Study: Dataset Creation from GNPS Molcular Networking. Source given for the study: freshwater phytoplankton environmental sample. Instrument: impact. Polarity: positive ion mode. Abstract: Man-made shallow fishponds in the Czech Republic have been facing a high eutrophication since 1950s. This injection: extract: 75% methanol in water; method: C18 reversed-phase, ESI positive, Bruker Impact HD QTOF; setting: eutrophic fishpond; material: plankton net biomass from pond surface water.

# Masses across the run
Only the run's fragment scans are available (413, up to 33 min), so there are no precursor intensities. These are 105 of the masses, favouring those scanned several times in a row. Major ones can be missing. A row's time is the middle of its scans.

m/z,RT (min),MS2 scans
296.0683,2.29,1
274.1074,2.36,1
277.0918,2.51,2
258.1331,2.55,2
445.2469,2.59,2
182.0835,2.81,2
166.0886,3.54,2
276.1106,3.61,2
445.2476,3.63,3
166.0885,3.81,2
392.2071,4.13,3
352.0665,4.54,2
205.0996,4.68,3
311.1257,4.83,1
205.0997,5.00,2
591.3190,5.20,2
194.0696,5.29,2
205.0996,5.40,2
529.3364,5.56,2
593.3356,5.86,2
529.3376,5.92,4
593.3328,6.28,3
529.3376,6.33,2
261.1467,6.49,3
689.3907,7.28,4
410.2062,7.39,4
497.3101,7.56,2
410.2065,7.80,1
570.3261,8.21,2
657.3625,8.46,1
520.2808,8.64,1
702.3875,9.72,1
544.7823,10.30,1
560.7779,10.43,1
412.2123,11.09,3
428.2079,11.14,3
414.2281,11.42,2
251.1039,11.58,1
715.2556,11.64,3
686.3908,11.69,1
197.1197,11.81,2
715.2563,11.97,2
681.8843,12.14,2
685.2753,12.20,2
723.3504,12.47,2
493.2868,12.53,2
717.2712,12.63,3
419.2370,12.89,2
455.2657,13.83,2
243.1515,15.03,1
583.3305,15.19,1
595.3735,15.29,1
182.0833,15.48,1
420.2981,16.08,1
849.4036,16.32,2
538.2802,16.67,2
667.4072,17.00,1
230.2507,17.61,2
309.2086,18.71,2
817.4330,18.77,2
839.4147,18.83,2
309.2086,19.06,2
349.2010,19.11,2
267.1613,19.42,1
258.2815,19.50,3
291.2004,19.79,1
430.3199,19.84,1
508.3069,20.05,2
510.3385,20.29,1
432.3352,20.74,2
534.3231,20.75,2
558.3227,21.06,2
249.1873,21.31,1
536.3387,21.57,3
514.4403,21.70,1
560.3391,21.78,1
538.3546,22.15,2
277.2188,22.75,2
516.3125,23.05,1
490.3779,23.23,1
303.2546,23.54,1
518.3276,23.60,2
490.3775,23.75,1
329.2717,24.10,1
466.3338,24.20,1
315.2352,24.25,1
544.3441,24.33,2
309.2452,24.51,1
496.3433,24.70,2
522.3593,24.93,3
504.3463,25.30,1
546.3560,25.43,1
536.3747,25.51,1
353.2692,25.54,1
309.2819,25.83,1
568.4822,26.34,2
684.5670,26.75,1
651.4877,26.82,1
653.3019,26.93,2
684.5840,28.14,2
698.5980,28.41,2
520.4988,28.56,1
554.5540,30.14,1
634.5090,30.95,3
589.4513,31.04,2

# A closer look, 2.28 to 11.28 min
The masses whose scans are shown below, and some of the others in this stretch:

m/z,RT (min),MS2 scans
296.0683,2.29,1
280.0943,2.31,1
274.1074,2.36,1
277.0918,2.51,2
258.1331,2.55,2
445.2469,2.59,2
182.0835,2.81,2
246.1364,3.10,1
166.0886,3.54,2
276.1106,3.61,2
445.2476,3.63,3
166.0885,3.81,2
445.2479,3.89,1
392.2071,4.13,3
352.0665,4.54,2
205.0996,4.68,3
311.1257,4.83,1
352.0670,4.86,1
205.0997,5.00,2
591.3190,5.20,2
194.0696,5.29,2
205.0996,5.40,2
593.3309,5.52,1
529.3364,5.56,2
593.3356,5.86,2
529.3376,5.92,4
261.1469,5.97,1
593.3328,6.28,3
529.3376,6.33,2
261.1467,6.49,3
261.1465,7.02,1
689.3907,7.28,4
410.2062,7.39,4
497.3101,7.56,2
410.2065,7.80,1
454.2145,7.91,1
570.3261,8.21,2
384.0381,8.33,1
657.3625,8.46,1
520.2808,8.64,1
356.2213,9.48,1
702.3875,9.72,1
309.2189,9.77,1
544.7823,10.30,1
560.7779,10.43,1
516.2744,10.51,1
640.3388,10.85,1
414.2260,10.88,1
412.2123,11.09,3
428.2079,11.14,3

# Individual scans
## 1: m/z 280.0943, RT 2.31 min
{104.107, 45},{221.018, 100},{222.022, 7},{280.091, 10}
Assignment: Best structure, with high confidence: Glycero-3-phosphocholine, C[N+](C)(C)CCOP(=O)([O-])OCC(O)CO (C8H20NO6P, [M+Na]+). Confidence 0.97.
Peak assignments: 280.091 C8H20NNaO6P+ precursor | 221.018 C5H11NaO6P+ (piece *CCOP(=O)([O-])OCC(O)CO) | 104.107 C5H14NO+ choline
Chance of each structure for C8H20NO6P [M+Na]+: Glycero-3-phosphocholine, C[N+](C)(C)CCOP(=O)([O-])OCC(O)CO, p=97% | none of these, p=3%

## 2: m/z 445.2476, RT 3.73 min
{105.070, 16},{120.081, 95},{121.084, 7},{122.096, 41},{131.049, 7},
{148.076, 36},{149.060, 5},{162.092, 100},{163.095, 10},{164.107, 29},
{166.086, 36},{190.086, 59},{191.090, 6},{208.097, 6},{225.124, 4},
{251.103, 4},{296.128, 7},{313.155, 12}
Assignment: Likely formula C23H32N4O5 ([M+H]+, ion C23H33N4O5+). Confidence 0.71.
Peak assignments: 313.155 C18H21N2O3+ | 296.128 C18H18NO3+ | 251.103 C12H15N2O4+ | 225.124 C11H17N2O3+ | 208.097 C11H14NO3+ | 190.086 C11H12NO2+ | 166.086 C9H12NO2+ | 164.107 C10H14NO+ | 162.092 C10H12NO+ | 149.060 C9H9O2+ | 148.076 C9H10NO+ | 131.049 C9H7O+ | 122.096 C8H12N+ | 120.081 C8H10N+ | 105.070 C8H9+
Chance of each structure for C23H32N4O5 [M+H]+: Radiosumin B, CNC1C=CC(=CC(NC(C)=O)C(=O)NC(C=C2C=CC(NC(C)=O)CC2)C(=O)O)CC1, p=29% | none of these, p=71%

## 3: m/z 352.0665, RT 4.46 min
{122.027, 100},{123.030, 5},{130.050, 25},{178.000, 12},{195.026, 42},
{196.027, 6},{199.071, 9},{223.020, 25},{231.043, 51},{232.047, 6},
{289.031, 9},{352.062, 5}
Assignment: The ion is C11H18N3O6S2+. Confidence 0.99.
Peak assignments: 352.062 C11H18N3O6S2+ precursor | 289.031 C10H13N2O4S2+ (CH5NO2 lost) | 231.043 C8H11N2O4S+ | 223.020 C6H11N2O3S2+ | 199.071 C8H11N2O4+ | 195.026 C5H11N2O2S2+ | 130.050 C5H8NO3+ | 122.027 C3H8NO2S+
Chance of each structure: NC(CCC(=O)NC(CSSCC(N)C(=O)O)C(=O)O)C(=O)O as [M+H-H2O]+, p=18% | NC(CCC(=O)NC1CSSCC(C(=O)O)NC1=O)C(=O)O as [M+H]+, p=8% | none of these, p=74%

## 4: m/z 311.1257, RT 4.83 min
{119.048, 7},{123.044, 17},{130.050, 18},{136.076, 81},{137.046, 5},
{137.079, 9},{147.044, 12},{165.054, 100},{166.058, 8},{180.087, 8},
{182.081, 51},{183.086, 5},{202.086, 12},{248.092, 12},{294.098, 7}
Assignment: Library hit: Glutamyltyrosine; C14H18N2O6; [M+H]+; c1cc(CC(NC(=O)CCC(N)C(=O)O)C(=O)O)ccc1O.
Peak assignments: 294.098 C14H16NO6+ (NH3 lost) | 248.092 C13H14NO4+ (CH5NO2 lost) | 202.086 C12H12NO2+ | 182.081 C9H12NO3+ (piece *NC(Cc1ccc(O)cc1)C(=O)O) | 165.054 C9H9O3+ (piece *C(Cc1ccc(O)cc1)C(=O)O) | 147.044 C9H7O2+ | 136.076 C8H10NO+ tyrosine immonium | 130.050 C5H8NO3+ (piece *C(=O)CCC(N)C(=O)O) | 123.044 C7H7O2+ | 119.048 C8H7O+

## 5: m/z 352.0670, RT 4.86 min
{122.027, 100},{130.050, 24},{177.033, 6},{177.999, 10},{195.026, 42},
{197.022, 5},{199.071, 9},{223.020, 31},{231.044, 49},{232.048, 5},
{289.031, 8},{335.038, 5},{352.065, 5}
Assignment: The ion is C11H18N3O6S2+. Confidence 0.99.
Peak assignments: 352.065 C11H18N3O6S2+ precursor | 335.038 C11H15N2O6S2+ (NH3 lost) | 289.031 C10H13N2O4S2+ (CH5NO2 lost) | 231.044 C8H11N2O4S+ | 223.020 C6H11N2O3S2+ | 199.071 C8H11N2O4+ | 197.022 C4H9N2O5S+ | 195.026 C5H11N2O2S2+ | 177.999 C5H8NO2S2+ | 177.033 C5H9N2O3S+ | 130.050 C5H8NO3+ | 122.027 C3H8NO2S+
Chance of each structure: NC(CCC(=O)NC(CSSCC(N)C(=O)O)C(=O)O)C(=O)O as [M+H-H2O]+, p=18% | NC(CCC(=O)NC1CSSCC(C(=O)O)NC1=O)C(=O)O as [M+H]+, p=8% | none of these, p=74%

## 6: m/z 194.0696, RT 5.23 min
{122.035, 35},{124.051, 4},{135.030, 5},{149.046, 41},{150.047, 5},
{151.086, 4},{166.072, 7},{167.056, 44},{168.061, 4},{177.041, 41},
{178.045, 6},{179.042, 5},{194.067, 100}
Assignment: Likely formula C7H7N5O2 ([M+H]+, ion C7H8N5O2+). Confidence 0.97.
Peak assignments: 194.067 C7H8N5O2+ precursor | 177.041 C7H5N4O2+ (NH3 lost) | 167.056 C6H7N4O2+ (HCN lost) | 166.072 C6H8N5O+ (CO lost) | 149.046 C6H5N4O+ (CH3NO lost) | 135.030 C5H3N4O+ (C2H5NO lost) | 124.051 C5H6N3O+ (C2H2N2O lost) | 122.035 C5H4N3O+ (C2H4N2O lost)

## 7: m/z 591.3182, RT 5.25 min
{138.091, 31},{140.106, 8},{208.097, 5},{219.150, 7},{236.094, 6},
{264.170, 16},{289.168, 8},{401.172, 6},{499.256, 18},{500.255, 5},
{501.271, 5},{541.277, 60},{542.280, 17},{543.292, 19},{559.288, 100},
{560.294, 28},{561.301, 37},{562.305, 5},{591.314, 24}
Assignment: Losses from the precursor: CH2O to 561.301, CH4O to 559.288. Fragments with one fitting formula: 138.091 C8H12NO+. Formula: undetermined. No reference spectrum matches.

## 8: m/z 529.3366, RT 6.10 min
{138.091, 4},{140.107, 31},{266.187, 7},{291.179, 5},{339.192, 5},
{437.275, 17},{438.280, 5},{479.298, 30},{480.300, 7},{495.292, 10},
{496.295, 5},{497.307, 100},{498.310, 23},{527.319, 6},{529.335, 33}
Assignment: Losses from the precursor: CH4O to 497.307. Fragments with one fitting formula: 140.107 C8H14NO+. Formula: undetermined. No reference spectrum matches.

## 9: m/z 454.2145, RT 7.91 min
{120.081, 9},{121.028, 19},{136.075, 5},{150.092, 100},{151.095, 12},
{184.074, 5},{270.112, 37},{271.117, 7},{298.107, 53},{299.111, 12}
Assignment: Fragments with one fitting formula: 150.092 C9H12NO+, 120.081 C8H10N+. Formula: undetermined. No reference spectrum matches.

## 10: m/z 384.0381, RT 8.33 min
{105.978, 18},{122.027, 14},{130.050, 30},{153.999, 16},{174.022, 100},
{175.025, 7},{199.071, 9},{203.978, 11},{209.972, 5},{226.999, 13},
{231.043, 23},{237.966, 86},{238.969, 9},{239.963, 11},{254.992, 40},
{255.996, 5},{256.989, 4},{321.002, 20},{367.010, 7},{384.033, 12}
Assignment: Ion formula probably C11H18N3O6S3+. Confidence 0.69.
Peak assignments: 384.033 C11H18N3O6S3+ precursor | 367.010 C11H15N2O6S3+ (NH3 lost) | 321.002 C10H13N2O4S3+ (CH5NO2 lost) | 256.989 C5H9N2O6S2+ | 254.992 C6H11N2O3S3+ | 239.963 C5H6NO6S2+ | 237.966 C6H8NO3S3+ | 231.043 C8H11N2O4S+ | 226.999 C5H11N2O2S3+ | 203.978 C6H6NO3S2+ | 199.071 C8H11N2O4+ | 174.022 C6H8NO3S+ | 153.999 C3H8NO2S2+ | 130.050 C5H8NO3+ | 122.027 C3H8NO2S+
Chance of each structure for C11H19N3O7S3 [M+H-H2O]+: NC(CCC(=O)NC(CSSSCC(N)C(=O)O)C(=O)O)C(=O)O (in silico), p=9% | NC(CSSSCC(N)C(=O)NC(CCC(=O)O)C(=O)O)C(=O)O (in silico), p=8% | none of these, p=83%

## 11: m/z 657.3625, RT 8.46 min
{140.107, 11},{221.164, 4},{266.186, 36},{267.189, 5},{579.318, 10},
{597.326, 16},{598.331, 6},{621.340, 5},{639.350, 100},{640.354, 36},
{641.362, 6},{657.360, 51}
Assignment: Candidate ion formulas, none certain: C32H53N2O12+ 0.55. The first would be C32H52N2O12 as [M+H]+. If C32H53N2O12+: peaks explained: 639.350 C32H51N2O11+, 621.340 C32H49N2O10+, 597.326 C31H49O11+, 579.318 C31H47O10+, 140.107 C8H14NO+. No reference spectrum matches.

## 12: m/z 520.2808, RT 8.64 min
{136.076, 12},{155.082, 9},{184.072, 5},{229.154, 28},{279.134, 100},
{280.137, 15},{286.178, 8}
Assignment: Fragments with one fitting formula: 155.082 C7H11N2O2+, 136.076 C8H10NO+. Formula: undetermined. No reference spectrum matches.

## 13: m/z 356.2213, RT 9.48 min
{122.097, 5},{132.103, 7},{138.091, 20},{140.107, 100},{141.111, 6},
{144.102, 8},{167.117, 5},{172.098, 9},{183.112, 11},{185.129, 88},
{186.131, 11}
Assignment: Fragments with one fitting formula: 144.102 C7H14NO2+, 140.107 C8H14NO+, 138.091 C8H12NO+, 122.097 C8H12N+. Candidate ion formulas, none certain: C17H30N3O5+ 0.24. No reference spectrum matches.

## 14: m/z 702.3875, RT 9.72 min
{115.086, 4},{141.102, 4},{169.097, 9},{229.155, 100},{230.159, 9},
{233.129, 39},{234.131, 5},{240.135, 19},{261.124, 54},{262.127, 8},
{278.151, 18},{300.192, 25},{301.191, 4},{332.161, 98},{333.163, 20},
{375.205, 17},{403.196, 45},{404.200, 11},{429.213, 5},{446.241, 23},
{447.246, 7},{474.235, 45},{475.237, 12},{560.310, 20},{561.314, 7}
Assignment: Fragments with one fitting formula: 169.097 C8H13N2O2+. Candidate ion formulas, none certain: C40H50F2N5O4+ 0.33; C37H51F3N5O5+ 0.17. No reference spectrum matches.

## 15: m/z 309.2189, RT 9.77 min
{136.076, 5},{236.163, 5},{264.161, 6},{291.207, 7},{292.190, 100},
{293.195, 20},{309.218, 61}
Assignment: Ion formula probably C17H29N2O3+. Confidence 0.75.
Peak assignments: 309.218 C17H29N2O3+ precursor | 292.190 C17H26NO3+ (NH3 lost) | 291.207 C17H27N2O2+ (H2O lost) | 236.163 C14H22NO2+ (C3H7NO lost) | 136.076 C8H10NO+

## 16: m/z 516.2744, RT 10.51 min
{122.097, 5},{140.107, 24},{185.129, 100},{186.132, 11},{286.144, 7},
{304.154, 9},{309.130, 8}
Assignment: Fragments with one fitting formula: 140.107 C8H14NO+, 122.097 C8H12N+. Formula: undetermined. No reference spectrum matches.

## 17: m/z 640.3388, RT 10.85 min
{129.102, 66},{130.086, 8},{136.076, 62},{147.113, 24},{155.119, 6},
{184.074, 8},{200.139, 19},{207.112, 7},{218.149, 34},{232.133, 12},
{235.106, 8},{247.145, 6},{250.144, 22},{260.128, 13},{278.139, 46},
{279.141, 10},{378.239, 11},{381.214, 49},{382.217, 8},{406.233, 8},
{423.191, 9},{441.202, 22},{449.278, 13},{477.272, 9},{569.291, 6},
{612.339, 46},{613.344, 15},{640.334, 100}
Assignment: Likely formula C33H45N5O8 ([M+H]+, ion C33H46N5O8+). Confidence 1.00. Likely class: Peptidomimetics.
Peak assignments: 640.334 C33H46N5O8+ precursor | 612.339 C32H46N5O7+ (CO lost) | 441.202 C24H29N2O6+ | 423.191 C24H27N2O5+ | 406.233 C21H32N3O5+ | 381.214 C18H29N4O5+ | 378.239 C20H32N3O4+ | 260.128 C15H18NO3+ | 250.144 C14H20NO3+ | 247.145 C14H19N2O2+ | 232.133 C14H18NO2+ | 218.149 C9H20N3O3+ | 207.112 C11H15N2O2+ | 200.139 C9H18N3O2+ | 147.113 C6H15N2O2+ | 136.076 C8H10NO+ | 130.086 C6H12NO2+ | 129.102 C6H13N2O+
Chance of each structure for C33H45N5O8 [M+H]+: CC(C)CC1OC(=O)C(CCCCN)NC(=O)C(C)NC(=O)C(Cc2ccc(O)cc2)NC(=O)C(Cc2ccc(O)cc2)NC1=O (in silico), p=23% | none of these, p=77%

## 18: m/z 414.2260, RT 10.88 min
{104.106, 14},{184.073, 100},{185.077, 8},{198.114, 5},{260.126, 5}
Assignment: Tentatively the lipid LPC 9:0;O (C17H36NO8P, [M+H]+). Confidence 0.82.
Peak assignments: 260.126 C8H23NO6P+ | 184.073 C5H15NO4P+

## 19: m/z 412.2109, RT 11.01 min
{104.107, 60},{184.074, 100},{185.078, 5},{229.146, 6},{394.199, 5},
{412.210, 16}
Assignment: Tentatively the lipid LPC 9:1;O (C17H34NO8P, [M+H]+). Confidence 0.51.
Peak assignments: 412.210 C17H35NO8P+ precursor | 394.199 C17H33NO7P+ (H2O lost) | 184.074 C5H15NO4P+ | 104.107 C5H14NO+

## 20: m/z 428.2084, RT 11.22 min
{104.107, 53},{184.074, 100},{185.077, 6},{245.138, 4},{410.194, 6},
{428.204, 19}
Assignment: Likely the lipid LPC 9:1;O2 (C17H34NO9P, [M+H]+). Confidence 0.76.
Peak assignments: 428.204 C17H35NO9P+ precursor | 410.194 C17H33NO8P+ (H2O lost) | 245.138 C12H21O5+ | 184.074 C5H15NO4P+ | 104.107 C5H14NO+

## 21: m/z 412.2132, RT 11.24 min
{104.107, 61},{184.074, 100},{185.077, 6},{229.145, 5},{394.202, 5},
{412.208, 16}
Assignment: Tentatively the lipid LPC 9:1;O (C17H34NO8P, [M+H]+). Confidence 0.51.
Peak assignments: 412.208 C17H35NO8P+ precursor | 184.074 C5H15NO4P+ | 104.107 C5H14NO+

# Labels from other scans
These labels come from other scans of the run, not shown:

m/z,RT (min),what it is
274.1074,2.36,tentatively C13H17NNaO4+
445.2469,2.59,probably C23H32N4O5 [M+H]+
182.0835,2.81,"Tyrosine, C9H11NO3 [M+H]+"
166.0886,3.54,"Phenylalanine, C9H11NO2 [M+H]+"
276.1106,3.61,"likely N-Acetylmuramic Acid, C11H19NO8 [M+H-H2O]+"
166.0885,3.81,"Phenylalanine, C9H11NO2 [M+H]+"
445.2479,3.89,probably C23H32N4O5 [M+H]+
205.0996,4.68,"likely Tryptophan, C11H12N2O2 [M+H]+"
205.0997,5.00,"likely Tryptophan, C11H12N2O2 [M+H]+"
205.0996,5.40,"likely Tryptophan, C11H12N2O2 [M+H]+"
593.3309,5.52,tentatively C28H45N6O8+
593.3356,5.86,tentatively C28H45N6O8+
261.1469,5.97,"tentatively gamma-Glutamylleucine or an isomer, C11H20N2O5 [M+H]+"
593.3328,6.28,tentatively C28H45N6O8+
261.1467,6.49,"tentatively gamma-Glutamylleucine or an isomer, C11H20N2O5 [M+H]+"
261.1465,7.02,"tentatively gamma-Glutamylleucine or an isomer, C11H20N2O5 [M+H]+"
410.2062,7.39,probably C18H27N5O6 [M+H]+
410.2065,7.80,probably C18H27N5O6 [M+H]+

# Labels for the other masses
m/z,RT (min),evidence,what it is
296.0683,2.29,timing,probably [M+K]+ of the molecule that gives 280.0943 (Glycero-3-phosphocholine)
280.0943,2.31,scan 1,"Glycero-3-phosphocholine, C8H20NO6P [M+Na]+"
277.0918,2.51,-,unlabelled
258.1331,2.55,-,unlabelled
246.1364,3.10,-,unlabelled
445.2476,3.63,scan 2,probably C23H32N4O5 [M+H]+
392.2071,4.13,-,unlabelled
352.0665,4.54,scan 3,C11H18N3O6S2+
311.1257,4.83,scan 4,"putatively Glutamyltyrosine, C14H18N2O6 [M+H]+"
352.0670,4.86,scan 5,C11H18N3O6S2+
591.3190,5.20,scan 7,unlabelled
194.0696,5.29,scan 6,probably C7H7N5O2 [M+H]+
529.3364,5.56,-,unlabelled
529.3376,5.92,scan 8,unlabelled
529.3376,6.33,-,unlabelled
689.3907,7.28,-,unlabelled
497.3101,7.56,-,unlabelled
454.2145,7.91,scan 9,unlabelled
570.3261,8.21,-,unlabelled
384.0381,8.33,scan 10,tentatively C11H18N3O6S3+
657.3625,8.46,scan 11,unlabelled
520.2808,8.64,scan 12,unlabelled
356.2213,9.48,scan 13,unlabelled
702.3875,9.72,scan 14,unlabelled
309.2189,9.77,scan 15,tentatively C17H29N2O3+
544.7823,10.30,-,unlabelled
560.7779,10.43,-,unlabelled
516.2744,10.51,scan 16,unlabelled
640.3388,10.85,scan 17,probably C33H45N5O8 [M+H]+
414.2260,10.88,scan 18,"tentatively LPC 9:0;O, C17H36NO8P [M+H]+"
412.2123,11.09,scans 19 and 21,"tentatively LPC 9:1;O, C17H34NO8P [M+H]+"
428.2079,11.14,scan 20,"likely LPC 9:1;O2, C17H34NO9P [M+H]+"

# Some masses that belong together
- At 2.31 min, 2 masses probably come from one molecule, Glycero-3-phosphocholine (C8H20NO6P): 280.0943 [M+Na]+ and 296.0683 [M+K]+.